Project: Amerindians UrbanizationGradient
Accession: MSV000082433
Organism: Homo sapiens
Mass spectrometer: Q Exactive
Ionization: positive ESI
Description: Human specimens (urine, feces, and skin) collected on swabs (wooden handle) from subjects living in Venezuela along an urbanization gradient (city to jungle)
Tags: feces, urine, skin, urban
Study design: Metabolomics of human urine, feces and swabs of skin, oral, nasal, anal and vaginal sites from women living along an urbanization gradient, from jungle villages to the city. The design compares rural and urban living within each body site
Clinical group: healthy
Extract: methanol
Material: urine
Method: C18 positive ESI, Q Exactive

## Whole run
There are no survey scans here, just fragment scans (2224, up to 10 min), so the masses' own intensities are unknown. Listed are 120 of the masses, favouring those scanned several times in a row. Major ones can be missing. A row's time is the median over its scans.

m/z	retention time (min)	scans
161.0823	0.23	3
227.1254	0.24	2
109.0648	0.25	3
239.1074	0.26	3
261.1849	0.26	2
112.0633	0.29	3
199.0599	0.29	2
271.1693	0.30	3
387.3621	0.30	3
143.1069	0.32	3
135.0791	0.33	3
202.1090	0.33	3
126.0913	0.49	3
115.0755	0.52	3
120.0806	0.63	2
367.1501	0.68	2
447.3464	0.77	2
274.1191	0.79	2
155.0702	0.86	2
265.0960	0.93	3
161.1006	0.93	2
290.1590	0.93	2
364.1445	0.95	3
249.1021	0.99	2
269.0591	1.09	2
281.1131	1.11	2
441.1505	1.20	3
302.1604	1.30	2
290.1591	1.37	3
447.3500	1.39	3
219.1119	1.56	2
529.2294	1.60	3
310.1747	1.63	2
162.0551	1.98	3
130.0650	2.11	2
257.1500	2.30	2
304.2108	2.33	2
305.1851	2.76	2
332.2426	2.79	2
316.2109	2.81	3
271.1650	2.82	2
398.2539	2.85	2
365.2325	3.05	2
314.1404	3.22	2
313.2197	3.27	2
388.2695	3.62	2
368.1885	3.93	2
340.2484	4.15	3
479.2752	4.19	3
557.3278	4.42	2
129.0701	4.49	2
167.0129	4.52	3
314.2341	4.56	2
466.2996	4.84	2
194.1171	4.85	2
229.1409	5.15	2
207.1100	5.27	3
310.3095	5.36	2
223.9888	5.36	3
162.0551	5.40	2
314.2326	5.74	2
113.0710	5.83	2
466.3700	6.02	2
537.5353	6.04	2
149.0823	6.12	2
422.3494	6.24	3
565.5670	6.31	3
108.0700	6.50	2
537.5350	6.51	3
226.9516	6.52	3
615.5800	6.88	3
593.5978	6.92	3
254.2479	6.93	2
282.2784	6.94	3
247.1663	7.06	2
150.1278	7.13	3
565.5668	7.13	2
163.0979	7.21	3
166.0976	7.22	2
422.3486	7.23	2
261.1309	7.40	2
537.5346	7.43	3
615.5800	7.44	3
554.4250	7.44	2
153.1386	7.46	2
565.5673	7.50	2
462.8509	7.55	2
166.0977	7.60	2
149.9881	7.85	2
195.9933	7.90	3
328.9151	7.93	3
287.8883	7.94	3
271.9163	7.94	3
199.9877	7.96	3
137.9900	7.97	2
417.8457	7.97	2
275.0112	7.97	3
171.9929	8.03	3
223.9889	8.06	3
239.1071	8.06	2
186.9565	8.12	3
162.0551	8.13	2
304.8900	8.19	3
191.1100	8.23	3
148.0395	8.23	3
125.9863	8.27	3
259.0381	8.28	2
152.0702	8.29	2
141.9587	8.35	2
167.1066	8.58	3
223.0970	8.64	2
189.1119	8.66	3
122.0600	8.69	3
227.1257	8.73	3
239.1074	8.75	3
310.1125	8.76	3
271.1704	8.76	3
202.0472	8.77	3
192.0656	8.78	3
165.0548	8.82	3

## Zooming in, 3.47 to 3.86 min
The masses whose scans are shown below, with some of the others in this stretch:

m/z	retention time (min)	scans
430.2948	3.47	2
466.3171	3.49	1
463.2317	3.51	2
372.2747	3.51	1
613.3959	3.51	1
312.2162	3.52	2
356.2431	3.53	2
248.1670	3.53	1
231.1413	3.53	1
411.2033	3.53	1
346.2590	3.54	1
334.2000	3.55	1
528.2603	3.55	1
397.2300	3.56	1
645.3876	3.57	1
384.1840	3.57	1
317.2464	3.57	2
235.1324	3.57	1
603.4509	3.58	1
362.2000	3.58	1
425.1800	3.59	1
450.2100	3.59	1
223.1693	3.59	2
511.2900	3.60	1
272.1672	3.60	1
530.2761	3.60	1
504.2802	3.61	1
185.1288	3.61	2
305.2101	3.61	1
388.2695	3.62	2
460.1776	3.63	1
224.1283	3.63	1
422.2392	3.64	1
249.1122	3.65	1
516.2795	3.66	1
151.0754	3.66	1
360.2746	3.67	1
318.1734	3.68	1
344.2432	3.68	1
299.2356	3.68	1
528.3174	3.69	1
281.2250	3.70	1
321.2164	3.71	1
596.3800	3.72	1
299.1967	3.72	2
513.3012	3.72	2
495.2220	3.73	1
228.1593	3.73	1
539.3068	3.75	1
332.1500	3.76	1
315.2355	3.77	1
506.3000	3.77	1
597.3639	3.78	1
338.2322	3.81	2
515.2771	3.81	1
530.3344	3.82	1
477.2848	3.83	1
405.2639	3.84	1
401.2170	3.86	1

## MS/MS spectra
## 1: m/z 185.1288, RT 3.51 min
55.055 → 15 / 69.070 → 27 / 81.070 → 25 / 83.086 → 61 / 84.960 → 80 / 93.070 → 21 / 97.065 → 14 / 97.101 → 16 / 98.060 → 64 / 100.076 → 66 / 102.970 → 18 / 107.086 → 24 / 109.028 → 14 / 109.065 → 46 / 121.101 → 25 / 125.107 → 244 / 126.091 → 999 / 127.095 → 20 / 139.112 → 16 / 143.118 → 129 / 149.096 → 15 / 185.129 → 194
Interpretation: [M+H]+ of C9H16N2O2; a weak lead is N-[3-(2-oxopyrrolidin-1-yl)propyl]acetamide, CC(=O)NCCCN1CCCC1=O or something close to it. Estimated probability 0.52.
Peak formulas, by exact mass:
m/z 185.129 precursor
m/z 143.118 C7H15N2O+ (C2H2O lost)
m/z 126.091 C7H12NO+ (C2H5NO lost)
m/z 125.107 C7H13N2+ (C2H4O2 lost)
m/z 109.065 C7H9O+ (C2H8N2O lost)
m/z 100.076 C5H10NO+ (C4H7NO lost)
m/z 98.060 C5H8NO+ (C4H9NO lost)
m/z 83.086 C6H11+
Candidates for C9H16N2O2 [M+H]+, with the chance of each:
N-[3-(2-oxopyrrolidin-1-yl)propyl]acetamide, CC(=O)NCCCN1CCCC1=O, p=46%
not listed, p=54%

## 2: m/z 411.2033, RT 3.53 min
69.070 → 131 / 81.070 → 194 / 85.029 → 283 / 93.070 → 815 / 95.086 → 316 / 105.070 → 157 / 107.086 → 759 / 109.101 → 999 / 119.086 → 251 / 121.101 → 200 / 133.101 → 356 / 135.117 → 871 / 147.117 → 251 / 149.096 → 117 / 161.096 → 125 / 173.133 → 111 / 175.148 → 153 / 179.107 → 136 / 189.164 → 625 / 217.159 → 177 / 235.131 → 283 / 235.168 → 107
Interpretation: Best ion formula, uncertain: C21H31O8+. Estimated probability 0.81.
Peak formulas, by exact mass:
m/z 235.168 C15H23O2+
m/z 217.159 C15H21O+
m/z 189.164 C14H21+
m/z 179.107 C11H15O2+
m/z 175.148 C13H19+
m/z 173.133 C13H17+
m/z 161.096 C11H13O+
m/z 149.096 C10H13O+
m/z 147.117 C11H15+
m/z 135.117 C10H15+
m/z 133.101 C10H13+
m/z 121.101 C9H13+
m/z 119.086 C9H11+
m/z 109.101 C8H13+
m/z 107.086 C8H11+
m/z 105.070 C8H9+
m/z 95.086 C7H11+
m/z 93.070 C7H9+
m/z 85.029 C4H5O2+
m/z 81.070 C6H9+
m/z 69.070 C5H9+

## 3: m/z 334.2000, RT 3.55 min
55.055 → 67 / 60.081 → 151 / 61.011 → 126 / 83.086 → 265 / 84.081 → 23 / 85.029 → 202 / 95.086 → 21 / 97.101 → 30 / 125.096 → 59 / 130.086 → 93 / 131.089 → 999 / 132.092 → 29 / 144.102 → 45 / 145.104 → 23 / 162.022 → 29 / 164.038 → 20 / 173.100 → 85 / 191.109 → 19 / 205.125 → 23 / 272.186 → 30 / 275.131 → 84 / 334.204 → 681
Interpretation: By mass alone: 85.029 C4H5O2+, 83.086 C6H11+, 60.081 C3H10N+, 55.055 C4H7+. Possible markers: 85.029 (the acylcarnitine marker). No confident formula. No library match.

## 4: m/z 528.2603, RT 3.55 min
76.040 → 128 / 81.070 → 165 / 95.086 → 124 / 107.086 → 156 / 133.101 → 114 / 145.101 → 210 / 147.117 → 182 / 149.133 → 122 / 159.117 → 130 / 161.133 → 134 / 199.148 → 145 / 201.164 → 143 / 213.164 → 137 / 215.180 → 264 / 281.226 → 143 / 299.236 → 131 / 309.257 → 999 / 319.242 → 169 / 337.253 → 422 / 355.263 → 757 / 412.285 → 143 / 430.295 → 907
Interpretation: Likely formula C26H41NO8S ([M+H]+, ion C26H42NO8S+). Estimated probability 0.83.
Peak formulas, by exact mass:
m/z 430.295 C26H40NO4+ (H2O4S lost)
m/z 355.263 C24H35O2+
m/z 337.253 C24H33O+
m/z 319.242 C24H31+
m/z 309.257 C23H33+
m/z 299.236 C21H31O+
m/z 281.226 C21H29+
m/z 215.180 C16H23+
m/z 213.164 C16H21+
m/z 201.164 C15H21+
m/z 199.148 C15H19+
m/z 161.133 C12H17+
m/z 159.117 C12H15+
m/z 149.133 C11H17+
m/z 147.117 C11H15+
m/z 145.101 C11H13+
m/z 133.101 C10H13+
m/z 107.086 C8H11+
m/z 95.086 C7H11+
m/z 81.070 C6H9+
m/z 76.040 C2H6NO2+
Candidates for C26H41NO8S [M+H]+, with the chance of each:
CC(CCC(=O)NCC(=O)O)C1CCC2C3CCC4CC(OS(=O)(=O)O)CCC4(C)C3CC(=O)C12C (in silico), p=12%
not listed, p=88%

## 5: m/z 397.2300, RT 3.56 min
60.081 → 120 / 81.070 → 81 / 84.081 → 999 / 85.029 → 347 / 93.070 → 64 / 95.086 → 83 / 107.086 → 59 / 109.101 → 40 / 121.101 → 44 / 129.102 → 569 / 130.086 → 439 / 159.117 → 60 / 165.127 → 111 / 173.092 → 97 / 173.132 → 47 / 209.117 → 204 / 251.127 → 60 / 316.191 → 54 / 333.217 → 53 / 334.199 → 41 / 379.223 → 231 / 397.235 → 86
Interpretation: Best ion formula, uncertain: C20H33N2O6+. Estimated probability 0.75.
Peak formulas, by exact mass:
m/z 397.235 precursor
m/z 379.223 C20H31N2O5+ (H2O lost)
m/z 333.217 C19H29N2O3+ (CH2O2 + H2O lost)
m/z 316.191 C19H26NO3+
m/z 251.127 C14H19O4+
m/z 209.117 C12H17O3+
m/z 173.132 C13H17+
m/z 173.092 C7H13N2O3+
m/z 165.127 C11H17O+
m/z 159.117 C12H15+
m/z 130.086 C6H12NO2+
m/z 129.102 C6H13N2O+
m/z 121.101 C9H13+
m/z 109.101 C8H13+
m/z 107.086 C8H11+
m/z 95.086 C7H11+
m/z 93.070 C7H9+
m/z 85.029 C4H5O2+
m/z 84.081 C5H10N+
m/z 81.070 C6H9+
m/z 60.081 C3H10N+

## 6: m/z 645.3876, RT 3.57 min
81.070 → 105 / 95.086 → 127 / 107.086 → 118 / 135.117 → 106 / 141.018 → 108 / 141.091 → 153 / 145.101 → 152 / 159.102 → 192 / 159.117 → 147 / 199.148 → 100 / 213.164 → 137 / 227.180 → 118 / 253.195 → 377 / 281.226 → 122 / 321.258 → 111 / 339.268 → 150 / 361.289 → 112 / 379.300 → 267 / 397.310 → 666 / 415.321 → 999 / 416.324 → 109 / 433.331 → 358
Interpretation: Best ion formula, uncertain: C33H57O12+. Estimated probability 0.59.
Peak formulas, by exact mass:
m/z 433.331 C27H45O4+
m/z 415.321 C27H43O3+
m/z 339.268 C24H35O+
m/z 321.258 C24H33+
m/z 281.226 C21H29+
m/z 253.195 C19H25+
m/z 227.180 C17H23+
m/z 213.164 C16H21+
m/z 199.148 C15H19+
m/z 159.117 C12H15+
m/z 159.102 C8H15O3+
m/z 145.101 C11H13+
m/z 141.091 C8H13O2+
m/z 141.018 C6H5O4+
m/z 135.117 C10H15+
m/z 107.086 C8H11+
m/z 95.086 C7H11+
m/z 81.070 C6H9+

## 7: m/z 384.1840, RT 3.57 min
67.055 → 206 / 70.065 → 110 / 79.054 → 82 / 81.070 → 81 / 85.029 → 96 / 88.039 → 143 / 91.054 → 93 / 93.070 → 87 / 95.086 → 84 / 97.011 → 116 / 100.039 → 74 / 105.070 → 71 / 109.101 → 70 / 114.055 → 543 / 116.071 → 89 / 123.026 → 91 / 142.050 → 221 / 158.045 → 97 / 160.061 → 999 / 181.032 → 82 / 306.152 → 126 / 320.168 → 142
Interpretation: Neutral losses: CH2O2 + H2O to 320.168. Candidate ion formulas, none certain: C19H30NO5S+, score 0.88. Top candidate: [M+H]+ of C19H29NO5S. Under C19H30NO5S+: fragment formulas: 320.168 C18H26NO2S+, 306.152 C17H24NO2S+, 181.032 C9H9O2S+, 160.061 C6H10NO4+, 158.045 C6H8NO4+, 142.050 C6H8NO3+, 123.026 C7H7S+, 116.071 C5H10NO2+, 114.055 C5H8NO2+, 109.101 C8H13+, 105.070 C8H9+, 100.039 C4H6NO2+, 97.011 C5H5S+, 95.086 C7H11+, 93.070 C7H9+, 91.054 C7H7+, 88.039 C3H6NO2+, 85.029 C4H5O2+, 81.070 C6H9+, 79.054 C6H7+, 70.065 C4H8N+, 67.055 C5H7+. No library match.

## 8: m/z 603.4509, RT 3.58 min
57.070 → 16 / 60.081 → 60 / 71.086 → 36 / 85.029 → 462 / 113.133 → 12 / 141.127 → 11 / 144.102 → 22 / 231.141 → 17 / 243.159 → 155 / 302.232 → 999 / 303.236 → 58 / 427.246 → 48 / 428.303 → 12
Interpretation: The ion at 302.232 would be the monomer if this is a proton-bound dimer. By mass alone: 85.029 C4H5O2+, 60.081 C3H10N+. Possible markers: 85.029 (the acylcarnitine marker). No confident formula. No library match.

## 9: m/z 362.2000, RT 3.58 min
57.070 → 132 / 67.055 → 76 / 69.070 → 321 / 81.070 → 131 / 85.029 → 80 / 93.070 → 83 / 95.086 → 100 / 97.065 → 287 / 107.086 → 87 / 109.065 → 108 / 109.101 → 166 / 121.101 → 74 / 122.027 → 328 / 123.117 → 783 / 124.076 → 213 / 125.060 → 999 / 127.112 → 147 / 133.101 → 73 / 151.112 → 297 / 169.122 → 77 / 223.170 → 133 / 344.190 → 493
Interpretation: Best ion formula, uncertain: C17H32NO5S+. Estimated probability 0.50.
Peak formulas, by exact mass:
m/z 344.190 C17H30NO4S+ (H2O lost)
m/z 223.170 C14H23O2+
m/z 169.122 C10H17O2+
m/z 151.112 C10H15O+
m/z 133.101 C10H13+
m/z 127.112 C8H15O+
m/z 125.060 C7H9O2+
m/z 124.076 C7H10NO+
m/z 123.117 C9H15+
m/z 122.027 C3H8NO2S+
m/z 121.101 C9H13+
m/z 109.101 C8H13+
m/z 109.065 C7H9O+
m/z 107.086 C8H11+
m/z 97.065 C6H9O+
m/z 95.086 C7H11+
m/z 93.070 C7H9+
m/z 85.029 C4H5O2+
m/z 81.070 C6H9+
m/z 69.070 C5H9+
m/z 67.055 C5H7+
m/z 57.070 C4H9+

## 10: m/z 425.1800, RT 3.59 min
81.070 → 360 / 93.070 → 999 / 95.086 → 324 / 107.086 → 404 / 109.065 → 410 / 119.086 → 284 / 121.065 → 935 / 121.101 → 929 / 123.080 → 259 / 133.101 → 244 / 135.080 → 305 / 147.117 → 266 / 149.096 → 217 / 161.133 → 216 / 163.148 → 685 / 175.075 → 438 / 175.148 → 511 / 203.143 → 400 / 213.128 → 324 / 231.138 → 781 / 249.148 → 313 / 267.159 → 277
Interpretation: Best ion formula, uncertain: C21H29O9+. Estimated probability 0.89.
Peak formulas, by exact mass:
m/z 267.159 C15H23O4+
m/z 249.148 C15H21O3+
m/z 231.138 C15H19O2+
m/z 213.128 C15H17O+
m/z 203.143 C14H19O+
m/z 175.148 C13H19+
m/z 175.075 C11H11O2+
m/z 163.148 C12H19+
m/z 161.133 C12H17+
m/z 149.096 C10H13O+
m/z 147.117 C11H15+
m/z 135.080 C9H11O+
m/z 133.101 C10H13+
m/z 123.080 C8H11O+
m/z 121.101 C9H13+
m/z 121.065 C8H9O+
m/z 119.086 C9H11+
m/z 109.065 C7H9O+
m/z 107.086 C8H11+
m/z 95.086 C7H11+
m/z 93.070 C7H9+
m/z 81.070 C6H9+

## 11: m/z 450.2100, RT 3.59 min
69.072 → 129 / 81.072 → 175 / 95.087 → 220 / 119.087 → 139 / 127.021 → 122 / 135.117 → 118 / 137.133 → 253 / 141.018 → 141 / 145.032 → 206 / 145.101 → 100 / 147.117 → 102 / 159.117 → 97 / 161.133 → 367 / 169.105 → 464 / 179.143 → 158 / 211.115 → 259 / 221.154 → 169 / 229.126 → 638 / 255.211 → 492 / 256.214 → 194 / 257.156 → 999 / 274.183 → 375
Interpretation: By mass alone: 161.133 C12H17+, 159.117 C12H15+, 147.117 C11H15+, 145.101 C11H13+, 137.133 C10H17+, 135.117 C10H15+. No confident formula. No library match.

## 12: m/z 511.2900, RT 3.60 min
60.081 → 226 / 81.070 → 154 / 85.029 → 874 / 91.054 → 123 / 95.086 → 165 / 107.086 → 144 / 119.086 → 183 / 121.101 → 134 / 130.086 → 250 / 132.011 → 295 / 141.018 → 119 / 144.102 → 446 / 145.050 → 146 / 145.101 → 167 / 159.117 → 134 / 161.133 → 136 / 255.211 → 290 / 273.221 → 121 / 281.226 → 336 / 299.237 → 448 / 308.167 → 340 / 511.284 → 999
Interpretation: By mass alone: 161.133 C12H17+, 159.117 C12H15+, 145.101 C11H13+, 121.101 C9H13+, 119.086 C9H11+, 107.086 C8H11+, 95.086 C7H11+, 91.054 C7H7+, 85.029 C4H5O2+, 81.070 C6H9+, 60.081 C3H10N+. Possible markers: 85.029 (the acylcarnitine marker). No confident formula. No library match.

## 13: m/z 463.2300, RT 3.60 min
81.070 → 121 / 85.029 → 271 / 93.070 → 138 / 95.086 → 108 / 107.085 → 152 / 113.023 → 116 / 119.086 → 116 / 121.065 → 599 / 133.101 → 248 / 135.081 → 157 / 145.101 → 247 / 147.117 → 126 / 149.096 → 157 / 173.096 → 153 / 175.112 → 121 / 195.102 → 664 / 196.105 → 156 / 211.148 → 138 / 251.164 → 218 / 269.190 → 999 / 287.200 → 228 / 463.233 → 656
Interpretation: Best ion formula, uncertain: C25H35O8+. A better scan would help confirm this. Estimated probability 0.66.
Peak formulas, by exact mass:
m/z 463.233 precursor
m/z 287.200 C19H27O2+
m/z 269.190 C19H25O+
m/z 251.164 C15H23O3+
m/z 211.148 C16H19+
m/z 195.102 C11H15O3+
m/z 175.112 C12H15O+
m/z 173.096 C12H13O+
m/z 149.096 C10H13O+
m/z 147.117 C11H15+
m/z 145.101 C11H13+
m/z 135.081 C9H11O+
m/z 133.101 C10H13+
m/z 121.065 C8H9O+
m/z 119.086 C9H11+
m/z 113.023 C5H5O3+
m/z 107.085 C8H11+
m/z 95.086 C7H11+
m/z 93.070 C7H9+
m/z 85.029 C4H5O2+
m/z 81.070 C6H9+
Candidates for C25H34O8 [M+H]+, with the chance of each:
6-dehydrotestosterone 17-glucosiduronic acid, CC12CCC(=O)C=C1C=CC1C2CCC2(C)C(OC3OC(C(=O)O)C(O)C(O)C3O)CCC12, p=20%
CC(=O)OC1CCC2C3CCC4=CC(=O)CCC4(C)C3C(OC(=O)CCOC(=O)O)CC12C, p=4%
CC12CCC3C(CC=C4C=C(OC5OC(C(=O)O)C(O)C(O)C5O)CCC43C)C1CCC2=O, p=3%
not listed, p=73%

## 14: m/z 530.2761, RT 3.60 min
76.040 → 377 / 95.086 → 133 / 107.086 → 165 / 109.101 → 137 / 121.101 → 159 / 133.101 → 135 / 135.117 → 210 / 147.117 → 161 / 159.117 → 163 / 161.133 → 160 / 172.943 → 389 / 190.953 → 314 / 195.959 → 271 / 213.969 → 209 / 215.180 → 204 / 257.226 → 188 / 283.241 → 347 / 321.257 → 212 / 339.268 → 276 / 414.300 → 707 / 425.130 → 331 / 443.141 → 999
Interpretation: Best ion formula, uncertain: C26H44NO8S+. A better scan would help confirm this. Estimated probability 0.73.
Peak formulas, by exact mass:
m/z 339.268 C24H35O+
m/z 321.257 C24H33+
m/z 283.241 C21H31+
m/z 257.226 C19H29+
m/z 215.180 C16H23+
m/z 161.133 C12H17+
m/z 159.117 C12H15+
m/z 147.117 C11H15+
m/z 135.117 C10H15+
m/z 133.101 C10H13+
m/z 121.101 C9H13+
m/z 109.101 C8H13+
m/z 107.086 C8H11+
m/z 95.086 C7H11+
m/z 76.040 C2H6NO2+
Candidates for C26H43NO8S [M+H]+, with the chance of each:
glycodeoxycholic acid 3-sulfate, CC(CCC(=O)NCC(=O)O)C1CCC2C3CCC4CC(OS(=O)(=O)O)CCC4(C)C3CC(O)C12C, p=21%
CC(CCC(=O)NCC(=O)O)C1CCC2C3C(O)CC4CC(OS(=O)(=O)O)CCC4(C)C3CCC12C, p=4%
not listed, p=75%

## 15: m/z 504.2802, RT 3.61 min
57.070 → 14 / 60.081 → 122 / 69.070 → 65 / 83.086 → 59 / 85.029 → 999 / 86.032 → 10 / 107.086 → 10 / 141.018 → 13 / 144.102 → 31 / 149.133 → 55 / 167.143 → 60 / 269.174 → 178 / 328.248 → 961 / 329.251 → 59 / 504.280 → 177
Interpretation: Best ion formula, uncertain: C24H42NO10+. A better scan would help confirm this. Estimated probability 0.80.
Peak formulas, by exact mass:
m/z 504.280 precursor
m/z 328.248 C18H34NO4+
m/z 269.174 C15H25O4+
m/z 167.143 C11H19O+
m/z 149.133 C11H17+
m/z 85.029 C4H5O2+
m/z 83.086 C6H11+
m/z 69.070 C5H9+
m/z 60.081 C3H10N+

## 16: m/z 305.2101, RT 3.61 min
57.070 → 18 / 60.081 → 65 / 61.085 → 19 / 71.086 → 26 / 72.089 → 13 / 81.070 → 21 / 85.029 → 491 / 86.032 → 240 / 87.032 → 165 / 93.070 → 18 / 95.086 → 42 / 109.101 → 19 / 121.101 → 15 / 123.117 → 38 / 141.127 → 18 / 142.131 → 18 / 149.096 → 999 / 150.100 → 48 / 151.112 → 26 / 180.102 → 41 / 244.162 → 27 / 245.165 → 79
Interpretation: Likely formula C19H28O3 ([M+H]+, ion C19H29O3+). Estimated probability 0.71.
Peak formulas, by exact mass:
m/z 149.096 C10H13O+
m/z 95.086 C7H11+
m/z 85.029 C4H5O2+

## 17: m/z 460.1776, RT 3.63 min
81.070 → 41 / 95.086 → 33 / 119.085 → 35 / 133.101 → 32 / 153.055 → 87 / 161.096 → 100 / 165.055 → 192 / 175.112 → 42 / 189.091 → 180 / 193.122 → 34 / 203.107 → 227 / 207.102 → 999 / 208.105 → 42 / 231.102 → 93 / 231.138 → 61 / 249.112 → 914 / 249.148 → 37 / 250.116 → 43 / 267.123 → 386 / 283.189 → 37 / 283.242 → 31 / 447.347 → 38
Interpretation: Candidate ion formulas, none certain: C24H30NO6S+, score 0.12. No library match. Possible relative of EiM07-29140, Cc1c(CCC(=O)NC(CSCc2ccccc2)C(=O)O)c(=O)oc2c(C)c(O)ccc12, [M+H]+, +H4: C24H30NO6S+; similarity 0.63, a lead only.

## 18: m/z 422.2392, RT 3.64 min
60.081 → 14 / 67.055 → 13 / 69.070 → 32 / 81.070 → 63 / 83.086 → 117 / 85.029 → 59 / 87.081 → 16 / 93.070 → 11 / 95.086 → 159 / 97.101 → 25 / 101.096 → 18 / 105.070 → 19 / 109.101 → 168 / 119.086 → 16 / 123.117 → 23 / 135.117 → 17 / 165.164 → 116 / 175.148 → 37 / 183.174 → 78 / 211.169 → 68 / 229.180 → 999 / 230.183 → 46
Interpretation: Best ion formula, uncertain: C19H36NO9+. A better scan would help confirm this. Estimated probability 0.62.
Peak formulas, by exact mass:
m/z 229.180 C13H25O3+
m/z 211.169 C13H23O2+
m/z 183.174 C12H23O+
m/z 165.164 C12H21+
m/z 109.101 C8H13+
m/z 95.086 C7H11+
m/z 85.029 C4H5O2+
m/z 83.086 C6H11+
m/z 81.070 C6H9+

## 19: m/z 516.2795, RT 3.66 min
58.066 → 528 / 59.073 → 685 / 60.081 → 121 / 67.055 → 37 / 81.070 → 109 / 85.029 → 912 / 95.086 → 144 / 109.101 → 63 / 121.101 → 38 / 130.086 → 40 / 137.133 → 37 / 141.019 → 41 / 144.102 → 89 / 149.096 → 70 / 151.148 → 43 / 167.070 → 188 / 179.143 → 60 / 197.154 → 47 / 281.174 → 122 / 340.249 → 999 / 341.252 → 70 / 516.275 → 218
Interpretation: Best ion formula, uncertain: C25H42NO10+. Estimated probability 0.63.
Peak formulas, by exact mass:
m/z 516.275 precursor
m/z 340.249 C19H34NO4+
m/z 281.174 C16H25O4+
m/z 197.154 C12H21O2+
m/z 179.143 C12H19O+
m/z 167.070 C9H11O3+
m/z 151.148 C11H19+
m/z 149.096 C10H13O+
m/z 144.102 C7H14NO2+
m/z 141.019 C6H5O4+
m/z 130.086 C6H12NO2+
m/z 109.101 C8H13+
m/z 95.086 C7H11+
m/z 85.029 C4H5O2+
m/z 81.070 C6H9+
m/z 60.081 C3H10N+
m/z 58.066 C3H8N+

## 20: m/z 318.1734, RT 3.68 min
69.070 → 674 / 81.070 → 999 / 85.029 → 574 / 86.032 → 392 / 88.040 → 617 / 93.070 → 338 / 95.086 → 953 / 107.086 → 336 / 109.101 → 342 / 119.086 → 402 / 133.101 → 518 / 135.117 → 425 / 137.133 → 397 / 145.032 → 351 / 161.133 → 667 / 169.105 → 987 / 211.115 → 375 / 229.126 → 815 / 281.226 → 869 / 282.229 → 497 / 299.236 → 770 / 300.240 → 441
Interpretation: Likely formula C15H27NO4S ([M+H]+, ion C15H28NO4S+). Estimated probability 0.72.
Peak formulas, by exact mass:
m/z 229.126 C12H21O2S+ (C3H7NO2 lost)
m/z 211.115 C12H19OS+
m/z 169.105 C10H17S+
m/z 161.133 C12H17+
m/z 145.032 C6H9O2S+
m/z 137.133 C10H17+
m/z 135.117 C10H15+
m/z 133.101 C10H13+
m/z 119.086 C9H11+
m/z 109.101 C8H13+
m/z 107.086 C8H11+
m/z 95.086 C7H11+
m/z 93.070 C7H9+
m/z 88.040 C3H6NO2+
m/z 85.029 C4H5O2+
m/z 81.070 C6H9+
m/z 69.070 C5H9+
Candidates for C15H27NO4S [M+H]+, with the chance of each:
CCCCCCC=CCC(CC(=O)O)SCC(N)C(=O)O (in silico), p=5%
CCCCCCCC1CC(SCC(N)C(=O)O)CC(=O)O1 (in silico), p=5%
not listed, p=90%

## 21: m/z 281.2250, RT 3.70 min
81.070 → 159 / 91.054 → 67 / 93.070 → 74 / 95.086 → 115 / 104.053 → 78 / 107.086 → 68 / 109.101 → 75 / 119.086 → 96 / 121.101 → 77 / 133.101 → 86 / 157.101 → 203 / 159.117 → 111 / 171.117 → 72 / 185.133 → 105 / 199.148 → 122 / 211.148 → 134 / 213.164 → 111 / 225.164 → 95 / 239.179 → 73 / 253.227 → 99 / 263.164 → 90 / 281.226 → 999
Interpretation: Neutral losses: C3H6 to 239.179. By mass alone: 171.117 C13H15+, 159.117 C12H15+, 157.101 C12H13+, 133.101 C10H13+, 121.101 C9H13+, 119.086 C9H11+, 109.101 C8H13+, 107.086 C8H11+, 95.086 C7H11+, 93.070 C7H9+, 91.054 C7H7+, 81.070 C6H9+. Possible markers: 91.054 (benzyl or tropylium). No confident formula. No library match.

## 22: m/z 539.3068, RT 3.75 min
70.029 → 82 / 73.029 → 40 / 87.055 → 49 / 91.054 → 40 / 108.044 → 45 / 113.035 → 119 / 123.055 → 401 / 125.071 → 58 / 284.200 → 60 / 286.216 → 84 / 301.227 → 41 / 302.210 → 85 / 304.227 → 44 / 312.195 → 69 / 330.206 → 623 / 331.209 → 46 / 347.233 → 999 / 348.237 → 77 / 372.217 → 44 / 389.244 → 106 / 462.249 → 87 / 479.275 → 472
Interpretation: By mass alone: 113.035 C4H5N2O2+, 70.029 C3H4NO+. No confident formula. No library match.

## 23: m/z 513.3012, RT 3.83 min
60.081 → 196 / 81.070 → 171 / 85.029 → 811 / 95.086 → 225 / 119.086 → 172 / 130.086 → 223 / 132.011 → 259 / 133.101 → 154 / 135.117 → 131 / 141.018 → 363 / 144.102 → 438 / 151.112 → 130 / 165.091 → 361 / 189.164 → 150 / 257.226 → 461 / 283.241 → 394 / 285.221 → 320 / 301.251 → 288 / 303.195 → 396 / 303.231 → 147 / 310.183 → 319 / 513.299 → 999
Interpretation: By mass alone: 135.117 C10H15+, 133.101 C10H13+, 119.086 C9H11+, 95.086 C7H11+, 85.029 C4H5O2+, 81.070 C6H9+, 60.081 C3H10N+. Possible markers: 85.029 (the acylcarnitine marker). Candidate ion formulas, none certain: C22H45N2O11+, score 0.35. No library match.

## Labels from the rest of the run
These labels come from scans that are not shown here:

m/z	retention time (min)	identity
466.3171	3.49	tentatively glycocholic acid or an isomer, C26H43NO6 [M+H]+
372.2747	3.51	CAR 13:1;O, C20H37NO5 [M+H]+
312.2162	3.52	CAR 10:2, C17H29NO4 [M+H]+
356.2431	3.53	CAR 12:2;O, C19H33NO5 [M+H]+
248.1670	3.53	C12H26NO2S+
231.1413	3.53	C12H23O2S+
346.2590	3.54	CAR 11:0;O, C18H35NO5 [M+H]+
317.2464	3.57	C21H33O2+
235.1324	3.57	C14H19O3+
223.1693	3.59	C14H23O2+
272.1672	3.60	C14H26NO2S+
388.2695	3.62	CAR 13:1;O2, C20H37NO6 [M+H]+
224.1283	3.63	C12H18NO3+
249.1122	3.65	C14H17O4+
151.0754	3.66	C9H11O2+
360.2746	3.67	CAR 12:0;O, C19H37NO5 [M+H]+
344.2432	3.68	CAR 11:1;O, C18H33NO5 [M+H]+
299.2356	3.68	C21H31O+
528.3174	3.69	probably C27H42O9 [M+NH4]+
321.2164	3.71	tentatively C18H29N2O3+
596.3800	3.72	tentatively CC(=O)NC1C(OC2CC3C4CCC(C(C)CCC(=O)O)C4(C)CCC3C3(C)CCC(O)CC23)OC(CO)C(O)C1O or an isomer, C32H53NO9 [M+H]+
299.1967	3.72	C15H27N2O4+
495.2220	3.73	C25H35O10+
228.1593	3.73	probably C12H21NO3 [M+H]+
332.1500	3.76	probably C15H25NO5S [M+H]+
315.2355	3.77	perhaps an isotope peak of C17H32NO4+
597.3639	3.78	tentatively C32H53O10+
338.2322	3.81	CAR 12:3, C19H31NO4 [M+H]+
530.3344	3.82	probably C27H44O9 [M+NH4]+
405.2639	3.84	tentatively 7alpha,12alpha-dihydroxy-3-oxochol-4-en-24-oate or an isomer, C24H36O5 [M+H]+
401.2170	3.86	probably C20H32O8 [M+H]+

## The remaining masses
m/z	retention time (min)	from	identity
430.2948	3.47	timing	probably [M+H-2H2O]+ of the molecule that gives 466.3171 (tentatively glycocholic acid or an isomer)
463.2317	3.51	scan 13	tentatively C25H35O8+
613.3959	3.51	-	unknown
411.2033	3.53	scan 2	tentatively C21H31O8+
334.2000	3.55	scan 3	unknown
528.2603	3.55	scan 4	probably C26H41NO8S [M+H]+
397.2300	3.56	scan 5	tentatively C20H33N2O6+
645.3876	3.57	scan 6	tentatively C33H57O12+
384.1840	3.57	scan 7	unknown
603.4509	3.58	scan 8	unknown
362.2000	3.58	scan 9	tentatively C17H32NO5S+
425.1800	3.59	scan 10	tentatively C21H29O9+
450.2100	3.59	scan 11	unknown
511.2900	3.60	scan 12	unknown
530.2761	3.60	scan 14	tentatively C26H44NO8S+
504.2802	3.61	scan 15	tentatively C24H42NO10+
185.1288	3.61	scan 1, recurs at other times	tentatively N-[3-(2-oxopyrrolidin-1-yl)propyl]acetamide or an isomer, C9H16N2O2 [M+H]+ (perhaps background, or a peak's tail)
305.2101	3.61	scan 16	probably C19H28O3 [M+H]+
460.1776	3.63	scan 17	unknown
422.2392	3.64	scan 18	tentatively C19H36NO9+
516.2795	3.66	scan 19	tentatively C25H42NO10+
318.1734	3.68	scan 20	probably C15H27NO4S [M+H]+
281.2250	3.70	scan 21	unknown
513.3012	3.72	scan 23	unknown
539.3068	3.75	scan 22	unknown
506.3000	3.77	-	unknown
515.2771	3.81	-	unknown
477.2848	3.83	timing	probably [M+H-2H2O]+ of the molecule that gives 530.3344 (C27H44O9)

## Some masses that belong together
- At 3.49 min, 2 masses probably come from one molecule, tentatively glycocholic acid or an isomer (C26H43NO6): 466.3171 [M+H]+ and 430.2948 [M+H-2H2O]+.
- At 3.82 min, 2 masses probably come from one molecule, C27H44O9: 530.3344 [M+NH4]+ and 477.2848 [M+H-2H2O]+.